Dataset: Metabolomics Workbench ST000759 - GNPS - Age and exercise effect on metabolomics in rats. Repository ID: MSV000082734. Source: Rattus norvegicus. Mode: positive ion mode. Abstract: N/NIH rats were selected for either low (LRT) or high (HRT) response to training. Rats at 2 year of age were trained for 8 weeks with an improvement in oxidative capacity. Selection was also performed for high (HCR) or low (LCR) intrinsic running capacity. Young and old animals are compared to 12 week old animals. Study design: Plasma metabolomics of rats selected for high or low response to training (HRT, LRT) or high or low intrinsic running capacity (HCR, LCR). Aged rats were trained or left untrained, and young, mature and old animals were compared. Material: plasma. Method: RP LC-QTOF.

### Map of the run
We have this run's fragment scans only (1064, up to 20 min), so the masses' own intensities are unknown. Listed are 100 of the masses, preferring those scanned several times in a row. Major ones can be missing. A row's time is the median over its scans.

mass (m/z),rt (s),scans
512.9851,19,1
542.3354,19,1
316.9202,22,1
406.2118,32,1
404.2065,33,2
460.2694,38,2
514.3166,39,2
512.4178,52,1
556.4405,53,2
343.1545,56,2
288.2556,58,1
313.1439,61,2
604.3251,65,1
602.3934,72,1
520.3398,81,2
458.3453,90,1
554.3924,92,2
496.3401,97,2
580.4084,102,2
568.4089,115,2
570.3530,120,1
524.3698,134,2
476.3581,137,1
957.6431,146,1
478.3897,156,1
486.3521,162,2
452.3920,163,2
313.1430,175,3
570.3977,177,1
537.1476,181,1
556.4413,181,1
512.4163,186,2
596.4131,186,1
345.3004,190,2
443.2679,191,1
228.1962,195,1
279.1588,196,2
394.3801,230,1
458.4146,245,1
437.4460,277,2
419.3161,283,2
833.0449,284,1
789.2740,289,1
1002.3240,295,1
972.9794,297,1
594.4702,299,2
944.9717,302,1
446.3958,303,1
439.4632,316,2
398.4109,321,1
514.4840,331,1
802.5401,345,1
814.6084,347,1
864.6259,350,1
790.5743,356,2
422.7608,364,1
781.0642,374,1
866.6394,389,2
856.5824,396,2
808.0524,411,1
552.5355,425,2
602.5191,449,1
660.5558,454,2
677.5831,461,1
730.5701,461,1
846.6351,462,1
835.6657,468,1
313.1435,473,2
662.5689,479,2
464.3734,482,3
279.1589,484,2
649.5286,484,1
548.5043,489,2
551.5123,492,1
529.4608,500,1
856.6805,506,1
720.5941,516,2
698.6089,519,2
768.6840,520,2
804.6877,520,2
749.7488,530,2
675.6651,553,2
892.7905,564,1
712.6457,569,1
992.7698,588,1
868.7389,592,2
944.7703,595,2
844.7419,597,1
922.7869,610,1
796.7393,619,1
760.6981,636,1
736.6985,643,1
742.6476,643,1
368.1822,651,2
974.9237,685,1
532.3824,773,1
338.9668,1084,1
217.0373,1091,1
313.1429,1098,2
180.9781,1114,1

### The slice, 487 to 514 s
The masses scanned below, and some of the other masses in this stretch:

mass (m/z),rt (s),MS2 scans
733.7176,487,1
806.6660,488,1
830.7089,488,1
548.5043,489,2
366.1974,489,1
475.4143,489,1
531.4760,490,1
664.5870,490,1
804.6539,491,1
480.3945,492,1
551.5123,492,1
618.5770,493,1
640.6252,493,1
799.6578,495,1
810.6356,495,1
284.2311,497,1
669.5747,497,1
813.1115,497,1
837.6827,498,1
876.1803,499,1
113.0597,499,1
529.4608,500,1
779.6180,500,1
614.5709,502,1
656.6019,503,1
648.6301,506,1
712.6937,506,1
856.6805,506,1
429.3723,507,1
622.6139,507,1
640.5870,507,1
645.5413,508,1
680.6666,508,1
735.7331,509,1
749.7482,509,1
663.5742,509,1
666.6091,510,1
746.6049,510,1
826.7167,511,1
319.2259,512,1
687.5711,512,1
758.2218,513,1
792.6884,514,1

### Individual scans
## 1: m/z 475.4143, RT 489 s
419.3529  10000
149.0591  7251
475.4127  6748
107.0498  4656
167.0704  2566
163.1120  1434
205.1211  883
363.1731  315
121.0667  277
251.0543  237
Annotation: Tentatively octadecyl 3-(3-tert-butyl-4-hydroxyphenyl)propanoate, CCCCCCCCCCCCCCCCCCOC(=O)CCc1ccc(O)c(C(C)(C)C)c1 or a related isomer (C31H54O3, [M+H]+). Likely class: Fatty Acyls.
Peak formulas, by exact mass: 475.4127 precursor; 419.3529 C27H47O3+ loss of C4H8; 205.1211 C13H17O2+; 167.0704 C9H11O3+; 163.1120 C11H15O+; 149.0591 C9H9O2+; 107.0498 C7H7O+

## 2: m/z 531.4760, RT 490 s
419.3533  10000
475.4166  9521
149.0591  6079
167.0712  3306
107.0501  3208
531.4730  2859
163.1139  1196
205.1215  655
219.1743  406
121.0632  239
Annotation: [M+H]+ of C35H62O3; probably Irganox 1076, CCCCCCCCCCCCCCCCCCOC(=O)CCc1cc(C(C)(C)C)c(O)c(C(C)(C)C)c1 or a near isomer. Likely class: Fatty Acyls.
Peak formulas, by exact mass: 531.4730 precursor; 475.4166 C31H55O3+ loss of C4H8; 419.3533 C27H47O3+; 219.1743 C15H23O+; 205.1215 C13H17O2+; 167.0712 C9H11O3+; 149.0591 C9H9O2+; 107.0501 C7H7O+

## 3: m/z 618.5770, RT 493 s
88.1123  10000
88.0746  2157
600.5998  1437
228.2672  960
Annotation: A weak lead: Cer 38:0;O2, C38H77NO3, [M+Na]+. This ion alone may not settle the call.
Peak formulas, by exact mass: 88.1123 C5H14N+

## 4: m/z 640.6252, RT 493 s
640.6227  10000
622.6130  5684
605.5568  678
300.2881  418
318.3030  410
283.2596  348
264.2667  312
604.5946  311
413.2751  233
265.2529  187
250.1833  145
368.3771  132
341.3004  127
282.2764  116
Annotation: Probably Cer 40:0;O3, C40H81NO4, as [M+H]+.
Peak formulas, by exact mass: 640.6227 precursor; 622.6130 C40H80NO3+ loss of H2O; 318.3030 C18H40NO3+; 300.2881 C18H38NO2+

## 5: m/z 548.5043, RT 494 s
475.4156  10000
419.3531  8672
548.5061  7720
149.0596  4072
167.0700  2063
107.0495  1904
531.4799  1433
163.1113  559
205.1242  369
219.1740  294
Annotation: Elutes with scan 2, and together they fit one molecule, C35H62O3, as [M+H]+ there and [M+NH4]+ here. [M+NH4]+ of C35H62O3; probably Irganox 1076, CCCCCCCCCCCCCCCCCCOC(=O)CCc1cc(C(C)(C)C)c(O)c(C(C)(C)C)c1 or a near isomer. Likely class: Fatty Acyls.
Peak formulas, by exact mass: 548.5061 precursor; 531.4799 C35H63O3+ loss of NH3; 475.4156 C31H55O3+ loss of C4H11N; 419.3531 C27H47O3+; 167.0700 C9H11O3+; 163.1113 C11H15O+; 149.0596 C9H9O2+; 107.0495 C7H7O+
Structure candidates for C35H62O3 [M+NH4]+, most likely first: Irganox 1076, CCCCCCCCCCCCCCCCCCOC(=O)CCc1cc(C(C)(C)C)c(O)c(C(C)(C)C)c1 (43%); octadecyl 3-(2,3-ditert-butyl-4-hydroxyphenyl)propanoate, CCCCCCCCCCCCCCCCCCOC(=O)CCc1ccc(O)c(C(C)(C)C)c1C(C)(C)C (3%); something else (54%)

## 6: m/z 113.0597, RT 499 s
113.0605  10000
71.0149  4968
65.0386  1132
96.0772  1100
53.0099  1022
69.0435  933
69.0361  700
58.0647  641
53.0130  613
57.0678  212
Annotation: Ion C6H9O2+, likely [M+H]+ of C6H8O2; structure open.

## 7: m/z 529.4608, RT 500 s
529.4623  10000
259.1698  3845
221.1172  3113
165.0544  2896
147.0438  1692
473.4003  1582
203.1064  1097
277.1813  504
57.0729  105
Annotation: Tentatively CCCCCCCCCCCCCCCCCCOC(=O)C=Cc1cc(C(C)(C)C)c(O)c(C(C)(C)C)c1 or a related isomer (C35H60O3, [M+H]+). Likely class: Fatty Acyls.
Peak formulas, by exact mass: 529.4623 precursor; 473.4003 C31H53O3+ loss of C4H8; 277.1813 C17H25O3+; 259.1698 C17H23O2+; 221.1172 C13H17O3+; 203.1064 C13H15O2+; 165.0544 C9H9O3+; 147.0438 C9H7O2+

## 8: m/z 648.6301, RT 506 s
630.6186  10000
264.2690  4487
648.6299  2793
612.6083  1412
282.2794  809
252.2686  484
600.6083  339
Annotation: ceramide; Cer 18:1;O2/24:1; C42H81NO3; [M+H]+.
Peak formulas, by exact mass: 648.6299 precursor; 630.6186 C42H80NO2+ loss of H2O; 612.6083 C42H78NO+ loss of 2 H2O; 282.2794 C18H36NO+; 264.2690 C18H34N+; 252.2686 C17H34N+

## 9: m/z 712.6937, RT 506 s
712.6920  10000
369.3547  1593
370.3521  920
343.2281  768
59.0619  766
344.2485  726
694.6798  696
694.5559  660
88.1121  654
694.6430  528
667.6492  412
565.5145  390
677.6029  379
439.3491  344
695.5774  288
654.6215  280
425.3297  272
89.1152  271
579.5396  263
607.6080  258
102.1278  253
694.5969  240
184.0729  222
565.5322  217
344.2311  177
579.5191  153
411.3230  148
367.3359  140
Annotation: Level 4: C48H90NO2+.
Peak formulas, by exact mass: 712.6920 precursor; 654.6215 C44H80NO2+ loss of C4H10; 607.6080 C43H77N+•; 369.3547 C27H45+; 367.3359 C27H43+; 102.1278 C6H16N+; 88.1121 C5H14N+

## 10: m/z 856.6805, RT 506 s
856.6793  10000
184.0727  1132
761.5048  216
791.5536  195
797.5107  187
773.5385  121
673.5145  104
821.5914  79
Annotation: Best ion formula, uncertain: C49H95NO8P+.
Peak formulas, by exact mass: 856.6793 precursor; 673.5145 C38H74O7P+; 184.0727 C5H15NO4P+

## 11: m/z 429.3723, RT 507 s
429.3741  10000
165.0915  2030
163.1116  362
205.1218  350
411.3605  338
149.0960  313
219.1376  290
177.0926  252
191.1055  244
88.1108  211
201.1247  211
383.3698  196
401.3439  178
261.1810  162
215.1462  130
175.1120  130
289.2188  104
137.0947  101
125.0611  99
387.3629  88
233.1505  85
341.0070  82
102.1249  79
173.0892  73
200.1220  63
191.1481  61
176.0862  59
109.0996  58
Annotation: Composition C29H49O2+; not identified further. Likely class: Prenol lipids.
Peak formulas, by exact mass: 429.3741 precursor; 411.3605 C29H47O+ loss of H2O; 401.3439 C27H45O2+ loss of C2H4; 387.3629 C27H47O+ loss of C2H2O; 383.3698 C28H47+ loss of CH2O2; 289.2188 C19H29O2+; 219.1376 C14H19O2+; 205.1218 C13H17O2+; 177.0926 C11H13O2+; 175.1120 C12H15O+; 165.0915 C10H13O2+; 163.1116 C11H15O+; 149.0960 C10H13O+; 125.0611 C7H9O2+

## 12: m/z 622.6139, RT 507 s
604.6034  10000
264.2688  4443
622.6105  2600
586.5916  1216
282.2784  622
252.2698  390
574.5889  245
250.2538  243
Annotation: Cer 18:1;O2/22:0, C40H79NO3, [M+H]+; ceramide by its class-specific fragments.
Peak formulas, by exact mass: 622.6105 precursor; 604.6034 C40H78NO2+ loss of H2O; 586.5916 C40H76NO+ loss of 2 H2O; 282.2784 C18H36NO+; 264.2688 C18H34N+

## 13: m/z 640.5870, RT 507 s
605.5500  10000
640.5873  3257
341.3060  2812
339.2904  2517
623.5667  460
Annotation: Lipid: DG 18:0_18:1 (C39H74O5, [M+NH4]+). Chain lengths come from the fragments; sn-positions and double-bond positions are open.
Peak formulas, by exact mass: 640.5873 precursor; 605.5500 C39H73O4+ loss of H2O + NH3; 341.3060 C21H41O3+; 339.2904 C21H39O3+

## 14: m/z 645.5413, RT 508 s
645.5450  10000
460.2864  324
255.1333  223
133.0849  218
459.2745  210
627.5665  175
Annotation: Elutes with scan 13, and the two masses fit one molecule, C39H74O5, as [M+NH4]+ there and [M+Na]+ here. That would make the ion C39H74NaO5+.

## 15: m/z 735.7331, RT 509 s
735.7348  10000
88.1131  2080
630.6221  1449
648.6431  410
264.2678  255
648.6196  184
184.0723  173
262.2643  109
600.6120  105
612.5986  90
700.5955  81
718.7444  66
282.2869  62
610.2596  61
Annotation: Ranked ion formulas (unconfirmed): C47H95N2O3+, score 0.16. Small ions: 88.1131 C5H14N+.

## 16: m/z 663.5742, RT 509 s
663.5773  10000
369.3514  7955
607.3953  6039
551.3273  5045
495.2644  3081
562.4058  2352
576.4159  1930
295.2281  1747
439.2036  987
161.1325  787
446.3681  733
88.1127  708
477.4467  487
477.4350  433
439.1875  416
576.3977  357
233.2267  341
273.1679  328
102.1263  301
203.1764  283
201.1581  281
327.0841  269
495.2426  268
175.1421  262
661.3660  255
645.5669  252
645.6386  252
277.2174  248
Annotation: Composition C45H75O3+; not identified further. This scan alone may not settle the call.

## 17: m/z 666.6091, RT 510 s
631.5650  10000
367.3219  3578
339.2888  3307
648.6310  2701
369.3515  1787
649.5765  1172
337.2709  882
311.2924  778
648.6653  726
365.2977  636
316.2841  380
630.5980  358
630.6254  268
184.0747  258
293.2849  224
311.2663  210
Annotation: Best ion formula, uncertain: C41H80NO5+.
Peak formulas, by exact mass: 649.5765 C41H77O5+ loss of NH3; 631.5650 C41H75O4+ loss of H2O + NH3; 367.3219 C23H43O3+; 339.2888 C21H39O3+

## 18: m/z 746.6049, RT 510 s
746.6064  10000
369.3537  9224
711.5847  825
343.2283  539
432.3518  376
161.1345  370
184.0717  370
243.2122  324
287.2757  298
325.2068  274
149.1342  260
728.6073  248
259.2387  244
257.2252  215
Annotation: Probably CE 22:6;O2, C49H76O4, as [M+NH4]+.
Peak formulas, by exact mass: 746.6064 precursor; 369.3537 C27H45+; 343.2283 C22H31O3+

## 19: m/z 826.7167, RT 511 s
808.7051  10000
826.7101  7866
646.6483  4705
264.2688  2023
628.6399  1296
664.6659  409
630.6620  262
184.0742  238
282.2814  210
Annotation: Ion C49H96NO8+, likely [M+H]+ of C49H95NO8; structure open. Likely class: Sphingolipids.
Peak formulas, by exact mass: 826.7101 precursor; 808.7051 C49H94NO7+ loss of H2O; 664.6659 C43H86NO3+; 646.6483 C43H84NO2+; 628.6399 C43H82NO+; 264.2688 C18H34N+

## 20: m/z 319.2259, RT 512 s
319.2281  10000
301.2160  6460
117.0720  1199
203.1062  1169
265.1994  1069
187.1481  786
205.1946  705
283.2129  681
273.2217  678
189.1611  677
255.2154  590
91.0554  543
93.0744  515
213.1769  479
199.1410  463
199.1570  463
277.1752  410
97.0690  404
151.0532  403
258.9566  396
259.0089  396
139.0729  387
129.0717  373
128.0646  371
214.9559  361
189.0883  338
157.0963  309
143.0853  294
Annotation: Ion C20H31O3+, likely [M+H]+ of C20H30O3; structure open.
Peak formulas, by exact mass: 319.2281 precursor; 301.2160 C20H29O2+ loss of H2O; 273.2217 C19H29O+ loss of CH2O2; 205.1946 C15H25+; 203.1062 C13H15O2+; 187.1481 C14H19+; 143.0853 C11H11+; 91.0554 C7H7+

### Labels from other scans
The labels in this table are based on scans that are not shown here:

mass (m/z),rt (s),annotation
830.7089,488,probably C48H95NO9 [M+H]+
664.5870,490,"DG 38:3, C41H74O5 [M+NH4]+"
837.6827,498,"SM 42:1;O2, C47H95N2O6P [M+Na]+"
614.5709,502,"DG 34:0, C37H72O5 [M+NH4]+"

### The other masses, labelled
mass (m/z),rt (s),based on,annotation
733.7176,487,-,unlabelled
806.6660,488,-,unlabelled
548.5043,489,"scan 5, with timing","probably [M+NH4]+ of the molecule that gives 531.4760 (likely Irganox 1076 or an isomer), usually a lab contaminant"
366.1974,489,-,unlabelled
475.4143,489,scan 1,"tentatively octadecyl 3-(3-tert-butyl-4-hydroxyphenyl)propanoate or an isomer, C31H54O3 [M+H]+, usually a lab contaminant"
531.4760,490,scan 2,"likely Irganox 1076 or an isomer, C35H62O3 [M+H]+, usually a lab contaminant"
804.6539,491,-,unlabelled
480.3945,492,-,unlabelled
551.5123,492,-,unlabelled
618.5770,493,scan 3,"tentatively Cer 38:0;O2, C38H77NO3 [M+Na]+"
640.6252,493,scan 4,"likely Cer 40:0;O3, C40H81NO4 [M+H]+"
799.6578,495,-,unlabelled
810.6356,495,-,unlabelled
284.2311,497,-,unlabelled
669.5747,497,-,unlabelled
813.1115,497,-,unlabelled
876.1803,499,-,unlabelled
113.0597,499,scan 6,probably C6H8O2 [M+H]+
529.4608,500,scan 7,"tentatively CCCCCCCCCCCCCCCCCCOC(=O)C=Cc1cc(C(C)(C)C)c(O)c(C(C)(C)C)c1 or an isomer, C35H60O3 [M+H]+, usually a lab contaminant"
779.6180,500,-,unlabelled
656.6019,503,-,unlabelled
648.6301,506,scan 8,"Cer 18:1;O2/24:1, C42H81NO3 [M+H]+"
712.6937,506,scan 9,C48H90NO2+
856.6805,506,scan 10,tentatively C49H95NO8P+
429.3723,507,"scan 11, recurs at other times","C29H49O2+ (perhaps background, or a peak's tail)"
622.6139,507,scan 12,"Cer 18:1;O2/22:0, C40H79NO3 [M+H]+"
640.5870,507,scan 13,"DG 18:0_18:1, C39H74O5 [M+NH4]+"
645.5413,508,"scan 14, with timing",probably [M+Na]+ of the molecule that gives 640.5870 (DG 18:0_18:1)
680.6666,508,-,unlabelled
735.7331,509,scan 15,unlabelled
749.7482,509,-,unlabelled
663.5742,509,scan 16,probably C45H75O3+
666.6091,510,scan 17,tentatively C41H80NO5+
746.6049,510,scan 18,"likely CE 22:6;O2, C49H76O4 [M+NH4]+"
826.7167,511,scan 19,probably C49H95NO8 [M+H]+
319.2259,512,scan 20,probably C20H30O3 [M+H]+
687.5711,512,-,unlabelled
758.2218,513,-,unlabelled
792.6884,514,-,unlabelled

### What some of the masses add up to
- At 490 s, 2 masses probably come from one molecule, likely Irganox 1076 or an isomer (C35H62O3), usually a lab contaminant: 531.4760 [M+H]+ and 548.5043 [M+NH4]+.
- At 507 s, 2 masses probably come from one molecule, DG 18:0_18:1 (C39H74O5): 640.5870 [M+NH4]+ and 645.5413 [M+Na]+.